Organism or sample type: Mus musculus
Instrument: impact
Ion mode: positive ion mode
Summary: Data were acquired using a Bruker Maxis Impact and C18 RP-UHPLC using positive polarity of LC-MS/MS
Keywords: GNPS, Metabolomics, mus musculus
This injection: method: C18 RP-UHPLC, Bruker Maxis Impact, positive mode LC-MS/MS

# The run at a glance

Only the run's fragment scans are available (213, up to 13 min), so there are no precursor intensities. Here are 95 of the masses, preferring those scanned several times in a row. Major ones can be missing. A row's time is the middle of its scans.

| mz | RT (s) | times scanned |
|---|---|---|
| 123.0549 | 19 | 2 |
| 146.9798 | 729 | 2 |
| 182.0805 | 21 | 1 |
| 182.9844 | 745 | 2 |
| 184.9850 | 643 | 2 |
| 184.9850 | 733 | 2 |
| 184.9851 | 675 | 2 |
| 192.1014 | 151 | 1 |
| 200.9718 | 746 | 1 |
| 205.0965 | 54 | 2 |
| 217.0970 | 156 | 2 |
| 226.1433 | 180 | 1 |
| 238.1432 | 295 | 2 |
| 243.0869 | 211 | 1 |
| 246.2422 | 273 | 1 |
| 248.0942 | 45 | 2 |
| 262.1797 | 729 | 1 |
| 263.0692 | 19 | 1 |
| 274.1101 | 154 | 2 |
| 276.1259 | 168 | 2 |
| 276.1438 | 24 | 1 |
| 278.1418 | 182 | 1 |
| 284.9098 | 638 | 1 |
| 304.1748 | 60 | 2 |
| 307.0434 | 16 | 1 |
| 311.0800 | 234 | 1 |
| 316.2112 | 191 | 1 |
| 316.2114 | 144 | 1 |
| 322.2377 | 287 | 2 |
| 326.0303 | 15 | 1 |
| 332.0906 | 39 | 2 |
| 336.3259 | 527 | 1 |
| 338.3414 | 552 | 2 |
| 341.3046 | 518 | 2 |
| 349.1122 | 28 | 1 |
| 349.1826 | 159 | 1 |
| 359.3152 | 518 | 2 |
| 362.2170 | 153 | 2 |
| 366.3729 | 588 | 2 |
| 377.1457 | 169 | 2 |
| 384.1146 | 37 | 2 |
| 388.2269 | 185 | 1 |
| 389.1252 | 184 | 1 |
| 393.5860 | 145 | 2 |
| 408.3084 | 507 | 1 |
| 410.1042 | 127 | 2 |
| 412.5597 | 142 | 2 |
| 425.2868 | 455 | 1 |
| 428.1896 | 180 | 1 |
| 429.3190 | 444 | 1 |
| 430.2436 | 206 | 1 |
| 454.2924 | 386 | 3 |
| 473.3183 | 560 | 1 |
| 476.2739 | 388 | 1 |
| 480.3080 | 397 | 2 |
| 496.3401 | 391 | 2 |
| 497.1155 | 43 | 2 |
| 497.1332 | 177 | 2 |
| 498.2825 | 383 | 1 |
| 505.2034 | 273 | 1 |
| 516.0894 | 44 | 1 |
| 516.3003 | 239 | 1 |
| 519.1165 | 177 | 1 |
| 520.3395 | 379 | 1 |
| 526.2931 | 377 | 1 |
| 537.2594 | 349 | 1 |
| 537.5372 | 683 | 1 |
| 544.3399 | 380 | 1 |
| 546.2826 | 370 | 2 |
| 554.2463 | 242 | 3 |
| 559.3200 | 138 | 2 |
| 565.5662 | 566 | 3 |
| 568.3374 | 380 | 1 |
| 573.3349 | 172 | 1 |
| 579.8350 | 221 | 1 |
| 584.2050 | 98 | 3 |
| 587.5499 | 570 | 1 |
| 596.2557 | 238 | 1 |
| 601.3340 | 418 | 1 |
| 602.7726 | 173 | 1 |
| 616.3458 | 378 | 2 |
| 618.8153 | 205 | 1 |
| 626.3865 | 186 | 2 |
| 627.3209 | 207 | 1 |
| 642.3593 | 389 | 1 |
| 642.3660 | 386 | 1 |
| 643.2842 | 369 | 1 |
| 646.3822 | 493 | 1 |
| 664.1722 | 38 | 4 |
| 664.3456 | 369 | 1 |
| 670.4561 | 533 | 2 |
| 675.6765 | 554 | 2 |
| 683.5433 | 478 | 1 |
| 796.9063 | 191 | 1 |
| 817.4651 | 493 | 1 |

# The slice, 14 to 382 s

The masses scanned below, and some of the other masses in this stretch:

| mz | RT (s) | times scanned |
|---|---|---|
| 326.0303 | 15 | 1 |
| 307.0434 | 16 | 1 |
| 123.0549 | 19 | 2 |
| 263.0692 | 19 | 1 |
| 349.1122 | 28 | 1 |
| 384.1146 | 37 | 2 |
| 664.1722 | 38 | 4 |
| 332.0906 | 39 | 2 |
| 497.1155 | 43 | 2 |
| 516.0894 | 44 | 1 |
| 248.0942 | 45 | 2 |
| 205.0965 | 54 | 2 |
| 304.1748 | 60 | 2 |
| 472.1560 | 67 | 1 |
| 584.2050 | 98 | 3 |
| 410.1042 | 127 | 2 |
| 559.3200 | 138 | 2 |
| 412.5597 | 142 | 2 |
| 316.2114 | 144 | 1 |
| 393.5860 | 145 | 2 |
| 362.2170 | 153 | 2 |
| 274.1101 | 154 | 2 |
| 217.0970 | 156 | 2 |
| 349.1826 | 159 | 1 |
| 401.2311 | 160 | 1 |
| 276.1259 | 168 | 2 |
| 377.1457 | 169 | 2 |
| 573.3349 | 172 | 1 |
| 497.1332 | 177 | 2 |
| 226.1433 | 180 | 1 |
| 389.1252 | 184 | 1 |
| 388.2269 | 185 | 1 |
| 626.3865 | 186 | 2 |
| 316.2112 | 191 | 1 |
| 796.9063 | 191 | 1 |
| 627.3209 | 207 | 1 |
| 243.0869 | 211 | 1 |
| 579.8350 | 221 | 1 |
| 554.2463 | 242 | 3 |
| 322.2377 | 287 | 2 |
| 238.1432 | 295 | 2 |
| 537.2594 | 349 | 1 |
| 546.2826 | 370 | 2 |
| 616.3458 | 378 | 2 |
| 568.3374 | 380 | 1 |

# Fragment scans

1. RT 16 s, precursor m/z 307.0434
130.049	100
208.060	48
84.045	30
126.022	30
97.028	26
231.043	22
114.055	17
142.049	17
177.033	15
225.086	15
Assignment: Fragments with one fitting formula: 142.049 C6H8NO3+, 130.049 C5H8NO3+, 114.055 C5H8NO2+, 97.028 C5H5O2+, 84.045 C4H6NO+. No confident formula. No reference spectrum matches.

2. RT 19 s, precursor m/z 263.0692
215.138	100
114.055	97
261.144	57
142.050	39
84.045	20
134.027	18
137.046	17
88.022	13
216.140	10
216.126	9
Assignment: C9H15N2O5S+; most likely C9H14N2O5S as [M+H]+. No structure assigned. (p = 0.93). Likely class: Carboxylic acids and derivatives.
Peak formulas, by exact mass:
  84.045 C4H6NO+
  88.022 C3H6NS+
  114.055 C5H8NO2+
  134.027 C4H8NO2S+
  137.046 C7H7NO2+•
  142.050 C6H8NO3+

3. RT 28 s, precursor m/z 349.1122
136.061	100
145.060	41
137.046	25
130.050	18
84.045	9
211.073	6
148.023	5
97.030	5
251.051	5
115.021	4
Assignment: Fragments with one fitting formula: 145.060 C5H9N2O3+, 130.050 C5H8NO3+. No confident formula. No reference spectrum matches.

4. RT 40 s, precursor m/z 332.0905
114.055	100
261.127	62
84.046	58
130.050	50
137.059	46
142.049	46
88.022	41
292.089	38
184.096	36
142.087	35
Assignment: C12H18N3O6S+; most likely C12H17N3O6S as [M+H]+. No structure assigned. A better scan would help confirm this. (p = 0.72).
Peak formulas, by exact mass:
  88.022 C3H6NS+
  114.055 C5H8NO2+
  130.050 C5H8NO3+
  137.059 C8H9O2+
  142.049 C6H8NO3+
  142.087 C7H12NO2+
  184.096 C9H14NO3+

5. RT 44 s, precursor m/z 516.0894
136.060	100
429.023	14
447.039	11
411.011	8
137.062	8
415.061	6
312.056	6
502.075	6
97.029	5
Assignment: Tentatively CC(O)C(O)COP(=O)(O)OP(=O)(O)OCC1OC(n2cnc3c(N)ncnc32)C(O)C1O (C14H23N5O12P2, [M+H]+). (p = 0.50).
Peak formulas, by exact mass:
  502.075 C13H22N5O12P2+
Possible structures for C14H23N5O12P2 [M+H]+ (probability):
  0.50 CC(O)C(O)COP(=O)(O)OP(=O)(O)OCC1OC(n2cnc3c(N)ncnc32)C(O)C1O
  0.50 other

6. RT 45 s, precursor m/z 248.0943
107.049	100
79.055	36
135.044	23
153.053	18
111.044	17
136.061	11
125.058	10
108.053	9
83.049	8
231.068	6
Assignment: Best ion formula, uncertain: C10H18NO4S+. (p = 0.77).
Peak formulas, by exact mass:
  79.055 C6H7+
  83.049 C5H7O+
  107.049 C7H7O+
  111.044 C6H7O2+
  135.044 C8H7O2+
  231.068 C10H15O4S+

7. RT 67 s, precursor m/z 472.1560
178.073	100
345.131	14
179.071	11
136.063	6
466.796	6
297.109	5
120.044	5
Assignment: Tentatively 10-Formyldihydrofolate, Nc1nc2c(c(=O)[nH]1)N=C(CN(C=O)c1ccc(C(=O)NC(CCC(=O)O)C(=O)O)cc1)CN2 (C20H21N7O7, [M+H]+). (p = 0.57). Likely class: Carboxylic acids and derivatives.
Peak formulas, by exact mass:
  120.044 C7H6NO+
  178.073 C7H8N5O+
  297.109 C14H13N6O2+
Possible structures for C20H21N7O7 [M+H]+ (probability):
  0.57 10-Formyldihydrofolate, Nc1nc2c(c(=O)[nH]1)N=C(CN(C=O)c1ccc(C(=O)NC(CCC(=O)O)C(=O)O)cc1)CN2
  0.05 Nc1nc2c(c(=O)[nH]1)N=C(CNc1ccc(C(=O)NC(CCC(=O)OC=O)C(=O)O)cc1)CN2
  0.38 other

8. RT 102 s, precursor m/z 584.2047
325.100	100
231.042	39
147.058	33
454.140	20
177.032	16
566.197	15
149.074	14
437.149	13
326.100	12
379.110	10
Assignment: Best ion formula, uncertain: C21H38N5O10S2+. (p = 0.52).
Peak formulas, by exact mass:
  147.058 C5H11N2OS+
  149.074 C5H13N2OS+

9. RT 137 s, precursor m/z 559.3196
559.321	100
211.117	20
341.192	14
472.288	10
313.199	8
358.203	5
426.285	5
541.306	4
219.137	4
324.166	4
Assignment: C23H43N8O8+; most likely C23H42N8O8 as [M+H]+. No structure assigned. (p = 0.71).
Peak formulas, by exact mass:
  219.137 C14H19O2+
  358.203 C10H28N7O7+
  472.288 C20H38N7O6+
  541.306 C23H41N8O7+
  559.321 C23H43N8O8+ (precursor)

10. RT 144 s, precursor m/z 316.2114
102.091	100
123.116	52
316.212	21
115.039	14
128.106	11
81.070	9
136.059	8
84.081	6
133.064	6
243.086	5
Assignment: C16H30NO5+; most likely C16H29NO5 as [M+H]+. No structure assigned. (p = 0.90). Likely class: Fatty Acyls.
Peak formulas, by exact mass:
  81.070 C6H9+
  84.081 C5H10N+
  102.091 C5H12NO+
  115.039 C5H7O3+
  123.116 C9H15+
  128.106 C7H14NO+
  133.064 C9H9O+
  136.059 C4H10NO4+
  316.212 C16H30NO5+ (precursor)
Possible structures for C16H29NO5 [M+H]+ (probability):
  0.11 COC(=O)CCC(=O)OCCN1C(C)(C)CC(O)CC1(C)C
  0.03 CC1(C)CC(OC(=O)CCCC(=O)O)CC(C)(C)N1CCO (in silico)
  0.03 COC(=O)CCC(=O)OC1CC(C)(C)N(CCO)C(C)(C)C1 (in silico)
  0.83 other

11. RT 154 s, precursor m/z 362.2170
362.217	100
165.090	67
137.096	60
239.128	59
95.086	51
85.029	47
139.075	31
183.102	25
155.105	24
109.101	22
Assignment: Lipid CAR 10:1;O3 (C17H31NO7, [M+H]+); chains and positions are not fixed. (p = 0.95).
Peak formulas, by exact mass:
  85.029 C4H5O2+
  95.086 C7H11+
  109.101 C8H13+
  137.096 C9H13O+
  139.075 C8H11O2+
  155.105 C9H15O2+
  165.090 C10H13O2+
  183.102 C10H15O3+
  362.217 C17H32NO7+ (precursor)

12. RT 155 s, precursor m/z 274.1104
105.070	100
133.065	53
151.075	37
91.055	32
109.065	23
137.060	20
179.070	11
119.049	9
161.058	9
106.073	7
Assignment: Best ion formula, uncertain: C12H20NO4S+. A better scan would help confirm this. (p = 0.79).
Peak formulas, by exact mass:
  91.055 C7H7+
  105.070 C8H9+
  109.065 C7H9O+
  119.049 C8H7O+
  133.065 C9H9O+
  137.060 C8H9O2+
  151.075 C9H11O2+
  161.058 C10H9O2+
  179.070 C10H11O3+

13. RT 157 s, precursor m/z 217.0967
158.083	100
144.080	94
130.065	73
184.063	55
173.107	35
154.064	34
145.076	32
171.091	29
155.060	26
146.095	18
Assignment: Best ion formula, uncertain: C12H13N2O2+. (p = 0.85).
Peak formulas, by exact mass:
  130.065 C9H8N+
  144.080 C10H10N+
  145.076 C9H9N2+
  146.095 C10H12N+
  154.064 C11H8N+
  155.060 C10H7N2+
  158.083 C10H10N2+•
  171.091 C11H11N2+
  173.107 C11H13N2+
  184.063 C11H8N2O+•

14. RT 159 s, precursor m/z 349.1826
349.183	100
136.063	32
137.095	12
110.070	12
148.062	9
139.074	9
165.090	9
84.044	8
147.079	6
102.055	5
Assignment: Fragments with one fitting formula: 110.070 C5H8N3+, 102.055 C4H8NO2+, 84.044 C4H6NO+. Candidate ion formulas, none certain: C12H25N6O6+, score 0.26. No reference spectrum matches.

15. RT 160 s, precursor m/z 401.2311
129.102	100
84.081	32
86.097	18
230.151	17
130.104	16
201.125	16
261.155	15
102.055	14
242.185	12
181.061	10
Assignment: Fragments with one fitting formula: 129.102 C6H13N2O+, 102.055 C4H8NO2+, 86.097 C5H12N+, 84.081 C5H10N+. No confident formula. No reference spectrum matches.

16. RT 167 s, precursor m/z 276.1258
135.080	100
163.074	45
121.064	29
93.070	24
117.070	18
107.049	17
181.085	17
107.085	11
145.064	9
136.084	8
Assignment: Best ion formula, uncertain: C12H22NO4S+. (p = 0.66).
Peak formulas, by exact mass:
  93.070 C7H9+
  107.049 C7H7O+
  107.085 C8H11+
  117.070 C9H9+
  121.064 C8H9O+
  135.080 C9H11O+
  145.064 C10H9O+
  163.074 C10H11O2+
  181.085 C10H13O3+

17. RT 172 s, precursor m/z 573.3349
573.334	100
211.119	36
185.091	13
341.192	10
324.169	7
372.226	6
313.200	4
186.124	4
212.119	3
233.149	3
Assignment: C24H45N8O8+; most likely C24H44N8O8 as [M+H]+. No structure assigned. (p = 0.72).
Peak formulas, by exact mass:
  185.091 C8H13N2O3+
  186.124 C8H16N3O2+
  211.119 C9H15N4O2+
  233.149 C10H21N2O4+
  324.169 C16H24N2O5+•
  372.226 C21H30N3O3+
  573.334 C24H45N8O8+ (precursor)

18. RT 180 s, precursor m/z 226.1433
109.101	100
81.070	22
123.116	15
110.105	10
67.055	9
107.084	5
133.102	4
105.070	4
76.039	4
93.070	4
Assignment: The ion is C12H20NO3+. (p = 0.99). Likely class: Carboxylic acids and derivatives.
Peak formulas, by exact mass:
  67.055 C5H7+
  76.039 C2H6NO2+
  81.070 C6H9+
  105.070 C8H9+
  107.084 C8H11+
  109.101 C8H13+
  123.116 C9H15+

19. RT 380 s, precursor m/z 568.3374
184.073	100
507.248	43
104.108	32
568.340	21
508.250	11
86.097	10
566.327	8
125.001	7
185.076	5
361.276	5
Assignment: [M+H]+ of LPC 22:6, C30H50NO7P (rule-based lipid annotation).
Peak formulas, by exact mass:
  86.097 C5H12N+
  104.108 C5H14NO+
  184.073 C5H15NO4P+
  568.340 C30H51NO7P+ (precursor)

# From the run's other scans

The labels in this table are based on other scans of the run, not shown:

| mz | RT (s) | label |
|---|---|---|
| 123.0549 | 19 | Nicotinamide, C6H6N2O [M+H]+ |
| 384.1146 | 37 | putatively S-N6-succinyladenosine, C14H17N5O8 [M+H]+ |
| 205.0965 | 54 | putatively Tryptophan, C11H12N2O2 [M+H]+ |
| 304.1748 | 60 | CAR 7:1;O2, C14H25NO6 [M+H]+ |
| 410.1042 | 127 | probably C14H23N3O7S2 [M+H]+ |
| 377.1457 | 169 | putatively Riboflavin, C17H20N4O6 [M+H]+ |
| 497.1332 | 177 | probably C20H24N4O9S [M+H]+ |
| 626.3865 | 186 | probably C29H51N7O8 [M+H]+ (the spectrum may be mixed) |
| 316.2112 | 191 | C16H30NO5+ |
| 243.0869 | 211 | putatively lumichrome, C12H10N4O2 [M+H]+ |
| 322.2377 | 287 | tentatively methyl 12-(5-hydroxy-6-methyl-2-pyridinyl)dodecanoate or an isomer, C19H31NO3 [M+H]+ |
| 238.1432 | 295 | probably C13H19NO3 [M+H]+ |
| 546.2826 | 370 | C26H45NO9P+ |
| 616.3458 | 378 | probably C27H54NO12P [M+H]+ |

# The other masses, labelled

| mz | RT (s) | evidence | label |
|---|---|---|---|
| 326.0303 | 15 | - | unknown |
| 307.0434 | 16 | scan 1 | unknown |
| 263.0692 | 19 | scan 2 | probably C9H14N2O5S [M+H]+ |
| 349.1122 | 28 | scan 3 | unknown |
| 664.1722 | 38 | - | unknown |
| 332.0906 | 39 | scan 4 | probably C12H17N3O6S [M+H]+ |
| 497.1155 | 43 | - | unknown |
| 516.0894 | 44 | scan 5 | tentatively CC(O)C(O)COP(=O)(O)OP(=O)(O)OCC1OC(n2cnc3c(N)ncnc32)C(O)C1O, C14H23N5O12P2 [M+H]+ |
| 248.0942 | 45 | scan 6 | tentatively C10H18NO4S+ |
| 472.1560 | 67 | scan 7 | tentatively 10-Formyldihydrofolate, C20H21N7O7 [M+H]+ |
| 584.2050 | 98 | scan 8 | tentatively C21H38N5O10S2+ |
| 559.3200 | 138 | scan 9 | probably C23H42N8O8 [M+H]+ |
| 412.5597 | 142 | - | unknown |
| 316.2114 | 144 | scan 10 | probably C16H29NO5 [M+H]+ |
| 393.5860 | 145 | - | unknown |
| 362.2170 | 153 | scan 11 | CAR 10:1;O3, C17H31NO7 [M+H]+ |
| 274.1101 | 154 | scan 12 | tentatively C12H20NO4S+ |
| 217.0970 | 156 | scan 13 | tentatively C12H13N2O2+ |
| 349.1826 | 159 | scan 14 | unknown |
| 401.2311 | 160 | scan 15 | unknown |
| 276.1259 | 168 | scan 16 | tentatively C12H22NO4S+ |
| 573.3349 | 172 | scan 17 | probably C24H44N8O8 [M+H]+ |
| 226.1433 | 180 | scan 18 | C12H20NO3+ |
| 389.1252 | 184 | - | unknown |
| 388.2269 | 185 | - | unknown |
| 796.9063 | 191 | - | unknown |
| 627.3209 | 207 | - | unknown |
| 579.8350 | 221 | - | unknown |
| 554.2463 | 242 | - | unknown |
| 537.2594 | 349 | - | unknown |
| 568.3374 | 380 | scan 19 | LPC 22:6, C30H50NO7P [M+H]+ |